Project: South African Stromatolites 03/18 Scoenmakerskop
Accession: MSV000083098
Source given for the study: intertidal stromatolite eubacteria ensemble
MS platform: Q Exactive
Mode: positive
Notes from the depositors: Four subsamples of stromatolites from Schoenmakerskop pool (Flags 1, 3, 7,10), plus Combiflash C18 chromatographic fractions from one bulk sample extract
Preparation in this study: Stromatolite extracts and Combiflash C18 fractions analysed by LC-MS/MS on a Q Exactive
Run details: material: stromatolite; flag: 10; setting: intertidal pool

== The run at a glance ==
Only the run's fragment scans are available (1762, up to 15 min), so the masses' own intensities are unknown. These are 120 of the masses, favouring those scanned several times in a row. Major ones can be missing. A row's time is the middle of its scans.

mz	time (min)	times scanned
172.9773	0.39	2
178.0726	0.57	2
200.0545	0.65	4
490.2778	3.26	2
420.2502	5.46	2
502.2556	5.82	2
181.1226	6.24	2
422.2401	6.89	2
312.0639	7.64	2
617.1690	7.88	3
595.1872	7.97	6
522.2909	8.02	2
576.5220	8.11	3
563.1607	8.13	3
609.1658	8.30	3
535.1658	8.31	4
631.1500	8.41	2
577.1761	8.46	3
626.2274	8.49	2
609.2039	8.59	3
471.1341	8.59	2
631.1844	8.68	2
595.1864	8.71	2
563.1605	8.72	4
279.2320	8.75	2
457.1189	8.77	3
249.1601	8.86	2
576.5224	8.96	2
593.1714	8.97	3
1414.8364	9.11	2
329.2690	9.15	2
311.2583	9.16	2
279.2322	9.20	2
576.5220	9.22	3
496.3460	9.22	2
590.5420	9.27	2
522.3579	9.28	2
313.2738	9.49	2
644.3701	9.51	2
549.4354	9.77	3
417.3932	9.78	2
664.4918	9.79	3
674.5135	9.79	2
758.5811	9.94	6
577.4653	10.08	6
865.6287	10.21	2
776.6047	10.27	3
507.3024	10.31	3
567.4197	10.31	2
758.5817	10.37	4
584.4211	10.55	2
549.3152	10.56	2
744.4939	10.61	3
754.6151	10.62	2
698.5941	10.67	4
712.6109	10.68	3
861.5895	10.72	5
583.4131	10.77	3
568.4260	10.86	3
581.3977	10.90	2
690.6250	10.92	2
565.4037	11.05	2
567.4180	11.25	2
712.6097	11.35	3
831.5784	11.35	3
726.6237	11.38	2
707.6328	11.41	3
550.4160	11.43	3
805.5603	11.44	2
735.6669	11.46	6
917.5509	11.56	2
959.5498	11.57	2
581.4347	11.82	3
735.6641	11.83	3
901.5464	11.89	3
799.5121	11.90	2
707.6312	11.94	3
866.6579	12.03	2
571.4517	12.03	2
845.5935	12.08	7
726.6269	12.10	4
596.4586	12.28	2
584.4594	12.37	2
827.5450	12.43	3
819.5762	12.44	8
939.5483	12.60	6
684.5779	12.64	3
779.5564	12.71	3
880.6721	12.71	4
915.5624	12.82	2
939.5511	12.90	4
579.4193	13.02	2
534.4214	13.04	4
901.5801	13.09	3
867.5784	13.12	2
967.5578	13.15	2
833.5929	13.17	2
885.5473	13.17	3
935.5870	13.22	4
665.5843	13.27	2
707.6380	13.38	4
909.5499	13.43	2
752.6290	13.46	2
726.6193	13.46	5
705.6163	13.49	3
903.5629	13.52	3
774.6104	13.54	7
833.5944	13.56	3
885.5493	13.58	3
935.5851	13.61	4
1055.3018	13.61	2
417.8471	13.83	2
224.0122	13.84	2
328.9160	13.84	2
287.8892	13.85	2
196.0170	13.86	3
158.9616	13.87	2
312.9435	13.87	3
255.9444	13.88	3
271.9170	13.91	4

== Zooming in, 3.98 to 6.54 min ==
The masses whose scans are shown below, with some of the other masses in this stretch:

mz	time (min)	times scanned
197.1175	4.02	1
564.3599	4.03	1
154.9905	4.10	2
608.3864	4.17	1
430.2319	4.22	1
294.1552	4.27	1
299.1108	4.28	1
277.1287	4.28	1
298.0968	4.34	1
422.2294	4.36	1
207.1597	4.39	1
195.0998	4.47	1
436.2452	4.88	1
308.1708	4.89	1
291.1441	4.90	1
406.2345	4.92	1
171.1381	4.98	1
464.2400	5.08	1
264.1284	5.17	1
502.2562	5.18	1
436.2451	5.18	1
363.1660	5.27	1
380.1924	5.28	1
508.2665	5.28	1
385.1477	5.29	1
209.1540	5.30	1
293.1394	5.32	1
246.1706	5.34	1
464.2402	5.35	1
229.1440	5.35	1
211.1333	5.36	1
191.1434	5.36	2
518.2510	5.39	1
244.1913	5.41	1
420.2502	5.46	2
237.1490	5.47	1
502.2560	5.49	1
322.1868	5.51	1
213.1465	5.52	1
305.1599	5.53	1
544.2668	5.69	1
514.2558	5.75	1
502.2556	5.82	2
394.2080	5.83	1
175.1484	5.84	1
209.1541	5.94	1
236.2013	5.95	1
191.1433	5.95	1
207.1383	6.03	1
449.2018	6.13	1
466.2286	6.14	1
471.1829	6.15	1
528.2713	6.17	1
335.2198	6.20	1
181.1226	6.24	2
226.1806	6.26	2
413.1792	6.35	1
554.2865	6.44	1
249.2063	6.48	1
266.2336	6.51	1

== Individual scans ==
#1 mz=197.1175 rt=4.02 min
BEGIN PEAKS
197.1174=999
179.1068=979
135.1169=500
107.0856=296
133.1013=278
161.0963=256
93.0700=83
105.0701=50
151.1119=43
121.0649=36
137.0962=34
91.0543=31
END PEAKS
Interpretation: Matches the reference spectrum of Loliolide. Formula C11H16O3, ion [M+H]+, structure CC1(C)CC(O)CC2(C)OC(=O)C=C12. Regioisomers cannot be ruled out by MS2. (Benzofurans).
Assigned peaks:
  m/z 91.0543 C7H7+
  m/z 93.0700 C7H9+
  m/z 105.0701 C8H9+ (loss of C3H8O3)
  m/z 107.0856 C8H11+ (loss of C3H6O3)
  m/z 121.0649 C8H9O+ (loss of C3H8O2)
  m/z 133.1013 C10H13+ (loss of CH2O2 + H2O)
  m/z 135.1169 C10H15+ (loss of CH2O3)
  m/z 137.0962 C9H13O+ (loss of C2H4O2)
  m/z 151.1119 C10H15O+ (loss of CH2O2)
  m/z 161.0963 C11H13O+ (loss of 2 H2O)
  m/z 179.1068 C11H15O2+ (loss of H2O)
  m/z 197.1174 precursor

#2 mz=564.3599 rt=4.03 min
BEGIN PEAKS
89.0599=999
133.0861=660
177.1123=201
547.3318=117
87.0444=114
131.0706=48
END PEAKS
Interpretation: [M+NH4]+ of dodecaethylene glycol (C24H50O13); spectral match. C(COCCOCCOCCOCCO)OCCOCCOCCOCCOCCOCCOCCO Isomers are not excluded. Compound class: Organic oxygen compounds / Organooxygen compounds.
Assigned peaks:
  m/z 87.0444 C4H7O2+
  m/z 89.0599 C4H9O2+ (*CCOCCO)
  m/z 131.0706 C6H11O3+
  m/z 133.0861 C6H13O3+ (*CCOCCOCCO)
  m/z 177.1123 C8H17O4+ (*CCOCCOCCOCCO)
  m/z 547.3318 C24H51O13+ (loss of NH3)

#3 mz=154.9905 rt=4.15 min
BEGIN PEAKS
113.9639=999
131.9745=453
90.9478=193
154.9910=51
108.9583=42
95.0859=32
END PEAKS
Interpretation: Likely inorganic or metal-containing ion. (p = 0.80)

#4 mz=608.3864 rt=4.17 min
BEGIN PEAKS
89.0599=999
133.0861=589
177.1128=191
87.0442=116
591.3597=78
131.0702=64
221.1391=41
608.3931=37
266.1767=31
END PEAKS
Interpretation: Tentative: HO-PEG13-OH (C26H54O14, [M+NH4]+), C(COCCOCCOCCOCCOCCOCCOCCOCCO)OCCOCCOCCOCCO, or a close isomer.
Assigned peaks:
  m/z 87.0442 C4H7O2+
  m/z 89.0599 C4H9O2+
  m/z 133.0861 C6H13O3+
  m/z 177.1128 C8H17O4+
  m/z 221.1391 C10H21O5+
  m/z 608.3931 precursor

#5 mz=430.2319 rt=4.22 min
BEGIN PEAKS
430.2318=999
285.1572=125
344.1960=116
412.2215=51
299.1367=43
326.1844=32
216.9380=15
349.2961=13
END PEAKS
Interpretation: Best ion formula, uncertain: C21H33N3NaO5+. (p = 0.82).
Assigned peaks:
  m/z 285.1572 C15H22N2NaO2+
  m/z 299.1367 C15H20N2NaO3+
  m/z 326.1844 C17H25N3NaO2+
  m/z 412.2215 C21H31N3NaO4+ (loss of H2O)
  m/z 430.2318 precursor

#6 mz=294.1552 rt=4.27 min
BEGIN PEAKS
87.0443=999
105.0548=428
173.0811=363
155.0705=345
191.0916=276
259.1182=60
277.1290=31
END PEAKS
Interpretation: [M+NH4]+ of C12H20O7; a weak lead is 3R-[3R-(3R-Hydroxybutyryloxy)-butyryloxy)buteric acid, CC(O)CC(=O)OC(C)CC(=O)OC(C)CC(=O)O or something close to it. (p = 0.53). Likely class: Carboxylic acids and derivatives.
Assigned peaks:
  m/z 87.0443 C4H7O2+
  m/z 105.0548 C4H9O3+
  m/z 155.0705 C8H11O3+
  m/z 173.0811 C8H13O4+
  m/z 191.0916 C8H15O5+
  m/z 259.1182 C12H19O6+ (loss of H2O + NH3)
Possible structures for C12H20O7 [M+NH4]+ (probability):
  44% 3R-[3R-(3R-Hydroxybutyryloxy)-butyryloxy)buteric acid, CC(O)CC(=O)OC(C)CC(=O)OC(C)CC(=O)O
  56% something else

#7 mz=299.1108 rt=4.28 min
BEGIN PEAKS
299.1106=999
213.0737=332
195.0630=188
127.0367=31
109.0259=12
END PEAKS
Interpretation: Comes out with scan 6, and the two masses fit one molecule, C12H20O7, as [M+NH4]+ there and [M+Na]+ here. [M+Na]+ of C12H20O7; a weak lead is 3R-[3R-(3R-Hydroxybutyryloxy)-butyryloxy)buteric acid, CC(O)CC(=O)OC(C)CC(=O)OC(C)CC(=O)O or something close to it. (p = 0.52).
Assigned peaks:
  m/z 127.0367 C4H8NaO3+
  m/z 195.0630 C8H12NaO4+
  m/z 213.0737 C8H14NaO5+ (loss of C4H6O2)
  m/z 299.1106 precursor
Possible structures for C12H20O7 [M+Na]+ (probability):
  41% 3R-[3R-(3R-Hydroxybutyryloxy)-butyryloxy)buteric acid, CC(O)CC(=O)OC(C)CC(=O)OC(C)CC(=O)O
  59% something else

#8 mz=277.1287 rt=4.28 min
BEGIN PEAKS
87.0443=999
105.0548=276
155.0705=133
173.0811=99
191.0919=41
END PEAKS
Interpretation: Comes out with scan 6, and together they fit one molecule, C12H20O7, as [M+NH4]+ there and [M+H]+ here. [M+H]+ of C12H20O7; a weak lead is 3R-[3R-(3R-Hydroxybutyryloxy)-butyryloxy)buteric acid, CC(O)CC(=O)OC(C)CC(=O)OC(C)CC(=O)O or something close to it. (p = 0.52).
Assigned peaks:
  m/z 87.0443 C4H7O2+
  m/z 105.0548 C4H9O3+
  m/z 155.0705 C8H11O3+
  m/z 173.0811 C8H13O4+
  m/z 191.0919 C8H15O5+ (loss of C4H6O2)
Possible structures for C12H20O7 [M+H]+ (probability):
  33% 3R-[3R-(3R-Hydroxybutyryloxy)-butyryloxy)buteric acid, CC(O)CC(=O)OC(C)CC(=O)OC(C)CC(=O)O
  67% something else

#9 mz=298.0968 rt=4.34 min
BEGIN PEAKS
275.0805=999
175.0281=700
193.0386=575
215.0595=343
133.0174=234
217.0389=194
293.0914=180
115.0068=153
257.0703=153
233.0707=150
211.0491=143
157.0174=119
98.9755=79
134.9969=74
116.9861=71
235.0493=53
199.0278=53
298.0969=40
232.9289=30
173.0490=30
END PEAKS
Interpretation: Likely metal adduct ion. (p = 0.86)

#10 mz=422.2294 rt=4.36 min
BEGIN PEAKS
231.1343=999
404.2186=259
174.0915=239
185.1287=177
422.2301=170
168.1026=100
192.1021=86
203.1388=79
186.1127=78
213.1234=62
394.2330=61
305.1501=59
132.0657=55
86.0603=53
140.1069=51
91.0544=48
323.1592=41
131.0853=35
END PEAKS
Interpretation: Likely formula C21H31N3O6 ([M+H]+, ion C21H32N3O6+). (p = 0.87).
Assigned peaks:
  m/z 86.0603 C4H8NO+
  m/z 91.0544 C7H7+
  m/z 132.0657 C5H10NO3+
  m/z 140.1069 C8H14NO+
  m/z 168.1026 C9H14NO2+
  m/z 174.0915 C11H12NO+
  m/z 185.1287 C9H17N2O2+
  m/z 186.1127 C9H16NO3+
  m/z 192.1021 C11H14NO2+
  m/z 203.1388 C9H19N2O3+
  m/z 213.1234 C10H17N2O3+
  m/z 231.1343 C10H19N2O4+
  m/z 305.1501 C16H21N2O4+
  m/z 323.1592 C16H23N2O5+ (loss of C5H9NO)
  m/z 394.2330 C20H32N3O5+ (loss of CO)
  m/z 404.2186 C21H30N3O5+ (loss of H2O)
  m/z 422.2301 precursor

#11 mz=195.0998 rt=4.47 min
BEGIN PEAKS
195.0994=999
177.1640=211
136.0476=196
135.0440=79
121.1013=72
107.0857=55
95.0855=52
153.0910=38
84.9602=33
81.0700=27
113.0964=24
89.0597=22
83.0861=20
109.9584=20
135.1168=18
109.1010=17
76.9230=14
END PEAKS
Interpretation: Low-mass fragments fit 135.1168 C10H15+, 121.1013 C9H13+, 113.0964 C7H13O+, 109.1010 C8H13+, 107.0857 C8H11+, 95.0855 C7H11+, 89.0597 C4H9O2+, 83.0861 C6H11+, 81.0700 C6H9+. No confident formula. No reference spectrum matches.

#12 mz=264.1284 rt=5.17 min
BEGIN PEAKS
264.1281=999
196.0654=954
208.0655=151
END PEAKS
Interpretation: Likely formula C12H17N5S ([M+H]+, ion C12H18N5S+). (p = 0.80).
Assigned peaks:
  m/z 196.0654 C7H10N5S+ (loss of C5H8)
  m/z 208.0655 C8H10N5S+ (loss of C4H8)
  m/z 264.1281 precursor

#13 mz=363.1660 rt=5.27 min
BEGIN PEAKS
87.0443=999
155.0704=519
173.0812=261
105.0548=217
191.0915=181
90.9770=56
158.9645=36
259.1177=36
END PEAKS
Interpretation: [M+H]+ of C16H26O9; a weak lead is CC(O)CC(=O)OC(C)CC(=O)OC(C)CC(=O)OC(C)CC(=O)O or something close to it. (p = 0.53). Likely class: Carboxylic acids and derivatives.
Assigned peaks:
  m/z 87.0443 C4H7O2+
  m/z 105.0548 C4H9O3+
  m/z 155.0704 C8H11O3+
  m/z 173.0812 C8H13O4+
  m/z 191.0915 C8H15O5+
Possible structures for C16H26O9 [M+H]+ (probability):
  38% CC(O)CC(=O)OC(C)CC(=O)OC(C)CC(=O)OC(C)CC(=O)O
  62% something else

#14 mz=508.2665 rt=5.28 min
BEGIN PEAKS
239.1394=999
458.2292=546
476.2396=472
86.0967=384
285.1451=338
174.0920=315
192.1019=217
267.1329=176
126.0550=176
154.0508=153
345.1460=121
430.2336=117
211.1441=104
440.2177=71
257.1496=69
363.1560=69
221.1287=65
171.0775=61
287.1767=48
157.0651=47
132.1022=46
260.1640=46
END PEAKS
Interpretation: Best ion formula, uncertain: C25H38N3O8+. (p = 0.51).
Assigned peaks:
  m/z 86.0967 C5H12N+
  m/z 126.0550 C6H8NO2+
  m/z 132.1022 C6H14NO2+
  m/z 154.0508 C7H8NO3+
  m/z 157.0651 C11H9O+
  m/z 171.0775 C7H11N2O3+
  m/z 174.0920 C11H12NO+
  m/z 192.1019 C11H14NO2+
  m/z 211.1441 C11H19N2O2+
  m/z 221.1287 C12H17N2O2+
  m/z 239.1394 C12H19N2O3+
  m/z 257.1496 C12H21N2O4+
  m/z 260.1640 C16H22NO2+
  m/z 285.1451 C13H21N2O5+
  m/z 287.1767 C17H23N2O2+
  m/z 345.1460 C18H21N2O5+
  m/z 363.1560 C18H23N2O6+
  m/z 430.2336 C23H32N3O5+ (loss of C2H6O3)
  m/z 440.2177 C24H30N3O5+
  m/z 458.2292 C24H32N3O6+
  m/z 476.2396 C24H34N3O7+ (loss of CH4O)

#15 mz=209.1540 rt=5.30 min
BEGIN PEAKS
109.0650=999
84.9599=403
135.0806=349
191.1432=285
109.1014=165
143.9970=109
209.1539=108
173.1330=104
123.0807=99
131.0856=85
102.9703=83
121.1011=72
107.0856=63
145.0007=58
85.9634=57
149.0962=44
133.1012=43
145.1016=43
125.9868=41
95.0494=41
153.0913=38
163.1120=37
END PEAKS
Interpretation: Likely formula C13H20O2 ([M+H]+, ion C13H21O2+). (p = 0.82).
Assigned peaks:
  m/z 95.0494 C6H7O+
  m/z 107.0856 C8H11+
  m/z 109.0650 C7H9O+
  m/z 109.1014 C8H13+
  m/z 121.1011 C9H13+ (loss of C4H8O2)
  m/z 123.0807 C8H11O+ (loss of C5H10O)
  m/z 131.0856 C10H11+
  m/z 133.1012 C10H13+ (loss of C3H8O2)
  m/z 135.0806 C9H11O+ (loss of C4H10O)
  m/z 145.1016 C11H13+
  m/z 149.0962 C10H13O+ (loss of C3H8O)
  m/z 173.1330 C13H17+ (loss of 2 H2O)
  m/z 191.1432 C13H19O+ (loss of H2O)
  m/z 209.1539 precursor

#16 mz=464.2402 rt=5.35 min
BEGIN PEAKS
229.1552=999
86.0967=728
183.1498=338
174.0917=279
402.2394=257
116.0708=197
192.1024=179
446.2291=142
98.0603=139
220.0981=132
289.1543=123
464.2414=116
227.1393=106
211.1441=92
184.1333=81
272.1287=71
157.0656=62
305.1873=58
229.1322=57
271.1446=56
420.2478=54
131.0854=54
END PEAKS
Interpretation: Likely formula C23H33N3O7 ([M+H]+, ion C23H34N3O7+). (p = 0.89).
Assigned peaks:
  m/z 86.0967 C5H12N+
  m/z 98.0603 C5H8NO+
  m/z 116.0708 C5H10NO2+
  m/z 131.0854 C10H11+
  m/z 157.0656 C11H9O+
  m/z 174.0917 C11H12NO+
  m/z 183.1498 C10H19N2O+
  m/z 184.1333 C10H18NO2+
  m/z 192.1024 C11H14NO2+
  m/z 211.1441 C11H19N2O2+
  m/z 227.1393 C11H19N2O3+
  m/z 229.1552 C11H21N2O3+
  m/z 271.1446 C16H19N2O2+
  m/z 272.1287 C16H18NO3+
  m/z 289.1543 C16H21N2O3+
  m/z 305.1873 C17H25N2O3+
  m/z 402.2394 C22H32N3O4+ (loss of CH2O3)
  m/z 420.2478 C22H34N3O5+ (loss of CO2)
  m/z 446.2291 C23H32N3O6+ (loss of H2O)
  m/z 464.2414 precursor

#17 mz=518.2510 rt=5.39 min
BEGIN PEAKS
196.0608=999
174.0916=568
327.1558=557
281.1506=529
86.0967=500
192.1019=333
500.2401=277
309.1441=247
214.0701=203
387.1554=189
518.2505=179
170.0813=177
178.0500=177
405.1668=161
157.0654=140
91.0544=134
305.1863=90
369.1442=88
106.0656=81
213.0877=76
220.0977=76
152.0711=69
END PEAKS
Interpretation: Best ion formula, uncertain: C26H36N3O8+. (p = 0.69).
Assigned peaks:
  m/z 86.0967 C5H12N+
  m/z 91.0544 C7H7+
  m/z 106.0656 C7H8N+
  m/z 152.0711 C8H10NO2+
  m/z 157.0654 C11H9O+
  m/z 170.0813 C8H12NO3+
  m/z 174.0916 C11H12NO+
  m/z 178.0500 C9H8NO3+
  m/z 192.1019 C11H14NO2+
  m/z 196.0608 C9H10NO4+
  m/z 213.0877 C9H13N2O4+
  m/z 220.0977 C12H14NO3+
  m/z 281.1506 C14H21N2O4+
  m/z 305.1863 C17H25N2O3+
  m/z 309.1441 C15H21N2O5+
  m/z 327.1558 C15H23N2O6+
  m/z 369.1442 C20H21N2O5+
  m/z 387.1554 C20H23N2O6+
  m/z 405.1668 C20H25N2O7+
  m/z 500.2401 C26H34N3O7+ (loss of H2O)
  m/z 518.2505 precursor

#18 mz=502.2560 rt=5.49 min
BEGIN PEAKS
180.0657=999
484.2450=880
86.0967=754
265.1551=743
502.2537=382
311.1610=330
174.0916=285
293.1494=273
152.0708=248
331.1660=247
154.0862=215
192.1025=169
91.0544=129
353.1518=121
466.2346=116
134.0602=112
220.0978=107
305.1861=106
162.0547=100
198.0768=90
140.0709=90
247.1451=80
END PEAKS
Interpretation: Best ion formula, uncertain: C26H36N3O7+. (p = 0.81).
Assigned peaks:
  m/z 86.0967 C5H12N+
  m/z 91.0544 C7H7+
  m/z 134.0602 C8H8NO+
  m/z 140.0709 C7H10NO2+
  m/z 152.0708 C8H10NO2+
  m/z 154.0862 C8H12NO2+
  m/z 162.0547 C9H8NO2+
  m/z 174.0916 C11H12NO+
  m/z 180.0657 C9H10NO3+
  m/z 192.1025 C11H14NO2+
  m/z 198.0768 C9H12NO4+
  m/z 220.0978 C12H14NO3+
  m/z 247.1451 C14H19N2O2+
  m/z 265.1551 C14H21N2O3+
  m/z 293.1494 C15H21N2O4+
  m/z 305.1861 C17H25N2O3+
  m/z 311.1610 C15H23N2O5+
  m/z 331.1660 C18H23N2O4+
  m/z 353.1518 C23H19N3O+•
  m/z 466.2346 C26H32N3O5+ (loss of 2 H2O)
  m/z 484.2450 C26H34N3O6+ (loss of H2O)
  m/z 502.2537 precursor

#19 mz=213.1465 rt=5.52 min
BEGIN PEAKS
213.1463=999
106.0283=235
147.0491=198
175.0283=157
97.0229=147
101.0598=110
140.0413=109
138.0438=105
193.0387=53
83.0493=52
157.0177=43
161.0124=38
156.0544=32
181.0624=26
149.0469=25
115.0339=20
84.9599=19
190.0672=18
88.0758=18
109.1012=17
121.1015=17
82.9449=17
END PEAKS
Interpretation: Low-mass fragments fit 109.1012 C8H13+. No confident formula. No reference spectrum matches.

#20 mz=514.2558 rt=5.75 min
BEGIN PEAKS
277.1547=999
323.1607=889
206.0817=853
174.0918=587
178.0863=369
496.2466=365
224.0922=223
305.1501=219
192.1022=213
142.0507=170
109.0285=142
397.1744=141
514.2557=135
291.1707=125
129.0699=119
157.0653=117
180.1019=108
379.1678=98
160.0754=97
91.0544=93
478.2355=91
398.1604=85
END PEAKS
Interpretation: Likely formula C27H35N3O7 ([M+H]+, ion C27H36N3O7+). (p = 0.84).
Assigned peaks:
  m/z 91.0544 C7H7+
  m/z 109.0285 C6H5O2+
  m/z 129.0699 C10H9+
  m/z 142.0507 C6H8NO3+
  m/z 157.0653 C11H9O+
  m/z 160.0754 C10H10NO+
  m/z 174.0918 C11H12NO+
  m/z 178.0863 C10H12NO2+
  m/z 180.1019 C10H14NO2+
  m/z 192.1022 C11H14NO2+
  m/z 206.0817 C11H12NO3+
  m/z 224.0922 C11H14NO4+
  m/z 277.1547 C15H21N2O3+
  m/z 291.1707 C16H23N2O3+
  m/z 305.1501 C16H21N2O4+
  m/z 323.1607 C16H23N2O5+
  m/z 397.1744 C22H25N2O5+
  m/z 398.1604 C22H24NO6+
  m/z 478.2355 C27H32N3O5+ (loss of 2 H2O)
  m/z 496.2466 C27H34N3O6+ (loss of H2O)
  m/z 514.2557 precursor

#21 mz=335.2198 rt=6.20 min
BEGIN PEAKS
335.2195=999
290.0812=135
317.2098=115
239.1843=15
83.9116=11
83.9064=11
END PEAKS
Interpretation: Best ion formula, uncertain: C18H32NaO4+.

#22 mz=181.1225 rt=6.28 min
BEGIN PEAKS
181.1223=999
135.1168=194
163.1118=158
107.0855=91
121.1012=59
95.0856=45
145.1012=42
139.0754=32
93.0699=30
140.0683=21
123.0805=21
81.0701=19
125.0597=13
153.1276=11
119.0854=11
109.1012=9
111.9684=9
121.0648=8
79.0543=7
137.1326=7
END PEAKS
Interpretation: Neutral formula C11H16O2 ([M+H]+); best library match Dihydroactinidiolide, SMILES CC1(C)CCCC2(C)OC(=O)C=C12. (Benzofurans).
Assigned peaks:
  m/z 81.0701 C6H9+
  m/z 93.0699 C7H9+ (loss of C4H8O2)
  m/z 95.0856 C7H11+ (loss of C4H6O2)
  m/z 107.0855 C8H11+ (loss of C3H6O2)
  m/z 109.1012 C8H13+ (loss of C3H4O2)
  m/z 119.0854 C9H11+ (loss of C2H6O2)
  m/z 121.1012 C9H13+ (loss of C2H4O2)
  m/z 123.0805 C8H11O+ (loss of C3H6O)
  m/z 125.0597 C7H9O2+ (loss of C4H8)
  m/z 135.1168 C10H15+ (loss of CH2O2)
  m/z 137.1326 C10H17+ (loss of CO2)
  m/z 139.0754 C8H11O2+ (loss of C3H6)
  m/z 145.1012 C11H13+ (loss of 2 H2O)
  m/z 153.1276 C10H17O+ (loss of CO)
  m/z 163.1118 C11H15O+ (loss of H2O)
  m/z 181.1223 precursor

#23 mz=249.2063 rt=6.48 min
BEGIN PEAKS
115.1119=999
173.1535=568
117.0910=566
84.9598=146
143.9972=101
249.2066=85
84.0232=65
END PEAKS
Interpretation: Likely formula C13H28O4 ([M+H]+, ion C13H29O4+). (p = 0.99). Likely class: Organooxygen compounds.
Assigned peaks:
  m/z 115.1119 C7H15O+
  m/z 117.0910 C6H13O2+
  m/z 173.1535 C10H21O2+ (loss of C3H8O2)
  m/z 249.2066 precursor

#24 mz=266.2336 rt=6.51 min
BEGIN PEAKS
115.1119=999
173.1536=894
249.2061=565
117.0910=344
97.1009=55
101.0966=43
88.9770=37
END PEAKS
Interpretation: Comes out with scan 23, and together they fit one molecule, C13H28O4, as [M+H]+ there and [M+NH4]+ here. Likely Tri(propylene glycol) butyl ether, CCCCOCC(C)OCC(C)OCC(C)O or a close isomer (C13H28O4, [M+NH4]+). (p = 0.75). Likely class: Organooxygen compounds.
Assigned peaks:
  m/z 97.1009 C7H13+
  m/z 101.0966 C6H13O+
  m/z 115.1119 C7H15O+
  m/z 117.0910 C6H13O2+
  m/z 173.1536 C10H21O2+
  m/z 249.2061 C13H29O4+ (loss of NH3)
Possible structures for C13H28O4 [M+NH4]+ (probability):
  35% Tri(propylene glycol) butyl ether, CCCCOCC(C)OCC(C)OCC(C)O
  8% 3-[3-(3-butoxypropoxy)propoxy]propan-1-ol, CCCCOCCCOCCCOCCCO
  57% something else

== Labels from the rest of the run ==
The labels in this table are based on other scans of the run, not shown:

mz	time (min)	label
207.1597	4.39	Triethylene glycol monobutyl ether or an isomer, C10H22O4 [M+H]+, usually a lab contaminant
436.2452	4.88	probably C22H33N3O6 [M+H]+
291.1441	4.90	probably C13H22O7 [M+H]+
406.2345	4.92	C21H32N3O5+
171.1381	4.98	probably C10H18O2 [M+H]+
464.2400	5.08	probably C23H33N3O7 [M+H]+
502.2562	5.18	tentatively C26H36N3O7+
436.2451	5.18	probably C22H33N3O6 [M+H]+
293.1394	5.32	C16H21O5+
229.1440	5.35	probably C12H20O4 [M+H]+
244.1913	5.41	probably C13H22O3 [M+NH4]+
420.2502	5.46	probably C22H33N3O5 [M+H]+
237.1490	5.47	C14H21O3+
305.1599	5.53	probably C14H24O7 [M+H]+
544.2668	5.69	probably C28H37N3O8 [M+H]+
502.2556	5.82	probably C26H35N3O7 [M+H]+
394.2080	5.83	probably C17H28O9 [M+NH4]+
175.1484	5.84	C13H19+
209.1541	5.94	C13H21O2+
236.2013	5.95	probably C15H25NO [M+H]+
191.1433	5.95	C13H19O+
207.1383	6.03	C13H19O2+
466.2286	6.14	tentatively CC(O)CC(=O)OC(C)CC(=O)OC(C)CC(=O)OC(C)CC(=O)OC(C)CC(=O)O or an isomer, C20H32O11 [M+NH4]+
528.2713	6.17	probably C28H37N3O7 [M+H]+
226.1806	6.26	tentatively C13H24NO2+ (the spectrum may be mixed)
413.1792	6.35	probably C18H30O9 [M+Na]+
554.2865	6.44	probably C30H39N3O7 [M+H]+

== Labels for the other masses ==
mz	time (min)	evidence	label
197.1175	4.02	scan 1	putatively Loliolide, C11H16O3 [M+H]+
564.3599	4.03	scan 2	putatively dodecaethylene glycol, C24H50O13 [M+NH4]+, usually a lab contaminant
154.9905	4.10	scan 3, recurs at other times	probably an inorganic or metal-containing ion (perhaps background, or a peak's tail)
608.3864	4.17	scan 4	tentatively HO-PEG13-OH or an isomer, C26H54O14 [M+NH4]+, usually a lab contaminant
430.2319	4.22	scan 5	tentatively C21H33N3NaO5+
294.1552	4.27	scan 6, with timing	probably [M+NH4]+ of the molecule that gives 277.1287 (C12H20O7)
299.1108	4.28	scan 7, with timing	probably [M+Na]+ of the molecule that gives 277.1287 (C12H20O7)
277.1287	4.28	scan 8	tentatively 3R-[3R-(3R-Hydroxybutyryloxy)-butyryloxy)buteric acid or an isomer, C12H20O7 [M+H]+
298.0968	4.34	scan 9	probably a metal adduct ion
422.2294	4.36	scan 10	probably C21H31N3O6 [M+H]+
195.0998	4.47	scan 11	unknown
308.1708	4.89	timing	probably [M+NH4]+ of the molecule that gives 291.1441 (C13H22O7)
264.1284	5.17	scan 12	probably C12H17N5S [M+H]+
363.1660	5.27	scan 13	tentatively CC(O)CC(=O)OC(C)CC(=O)OC(C)CC(=O)OC(C)CC(=O)O or an isomer, C16H26O9 [M+H]+
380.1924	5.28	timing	probably [M+NH4]+ of the molecule that gives 363.1660 (C16H26O9)
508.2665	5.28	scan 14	tentatively C25H38N3O8+
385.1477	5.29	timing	probably [M+Na]+ of the molecule that gives 363.1660 (C16H26O9)
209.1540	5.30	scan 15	probably C13H20O2 [M+H]+
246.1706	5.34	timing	probably [M+NH4]+ of the molecule that gives 229.1440 (C12H20O4)
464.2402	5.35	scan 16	probably C23H33N3O7 [M+H]+
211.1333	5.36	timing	probably [M+H-H2O]+ of the molecule that gives 229.1440 (C12H20O4)
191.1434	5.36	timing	probably [M+H-H2O]+ of the molecule that gives 209.1540 (C13H20O2)
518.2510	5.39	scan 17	tentatively C26H36N3O8+
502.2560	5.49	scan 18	tentatively C26H36N3O7+
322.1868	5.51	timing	probably [M+NH4]+ of the molecule that gives 305.1599 (C14H24O7)
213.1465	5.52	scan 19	unknown
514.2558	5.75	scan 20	probably C27H35N3O7 [M+H]+
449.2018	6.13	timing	probably [M+H]+ of the molecule that gives 466.2286 (C20H32O11)
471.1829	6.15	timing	probably [M+Na]+ of the molecule that gives 466.2286 (C20H32O11)
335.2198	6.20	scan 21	tentatively C18H32NaO4+
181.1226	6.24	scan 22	putatively Dihydroactinidiolide, C11H16O2 [M+H]+
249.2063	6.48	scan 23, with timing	probably [M+H]+ of the molecule that gives 266.2336 (likely Tri(propylene glycol) butyl ether or an isomer), usually a lab contaminant
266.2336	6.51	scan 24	likely Tri(propylene glycol) butyl ether or an isomer, C13H28O4 [M+NH4]+, usually a lab contaminant

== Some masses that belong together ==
- At 4.28 min, 3 masses probably come from one molecule, tentatively 3R-[3R-(3R-Hydroxybutyryloxy)-butyryloxy)buteric acid or an isomer (C12H20O7): 277.1287 [M+H]+, 299.1108 [M+Na]+ and 294.1552 [M+NH4]+.
- At 4.90 min, 2 masses probably come from one molecule, C13H22O7: 291.1441 [M+H]+ and 308.1708 [M+NH4]+.
- At 5.27 min, 3 masses probably come from one molecule, tentatively CC(O)CC(=O)OC(C)CC(=O)OC(C)CC(=O)OC(C)CC(=O)O or an isomer (C16H26O9): 363.1660 [M+H]+, 385.1477 [M+Na]+ and 380.1924 [M+NH4]+.
- At 5.30 min, 2 masses probably come from one molecule, C13H20O2: 209.1540 [M+H]+ and 191.1434 [M+H-H2O]+.
- At 5.35 min, 3 masses probably come from one molecule, C12H20O4: 229.1440 [M+H]+, 246.1706 [M+NH4]+ and 211.1333 [M+H-H2O]+.
- At 5.53 min, 2 masses probably come from one molecule, C14H24O7: 305.1599 [M+H]+ and 322.1868 [M+NH4]+.
- At 6.14 min, 3 masses probably come from one molecule, tentatively CC(O)CC(=O)OC(C)CC(=O)OC(C)CC(=O)OC(C)CC(=O)OC(C)CC(=O)O or an isomer (C20H32O11): 466.2286 [M+NH4]+, 449.2018 [M+H]+ and 471.1829 [M+Na]+.
- At 6.51 min, 2 masses probably come from one molecule, likely Tri(propylene glycol) butyl ether or an isomer (C13H28O4), usually a lab contaminant: 266.2336 [M+NH4]+ and 249.2063 [M+H]+.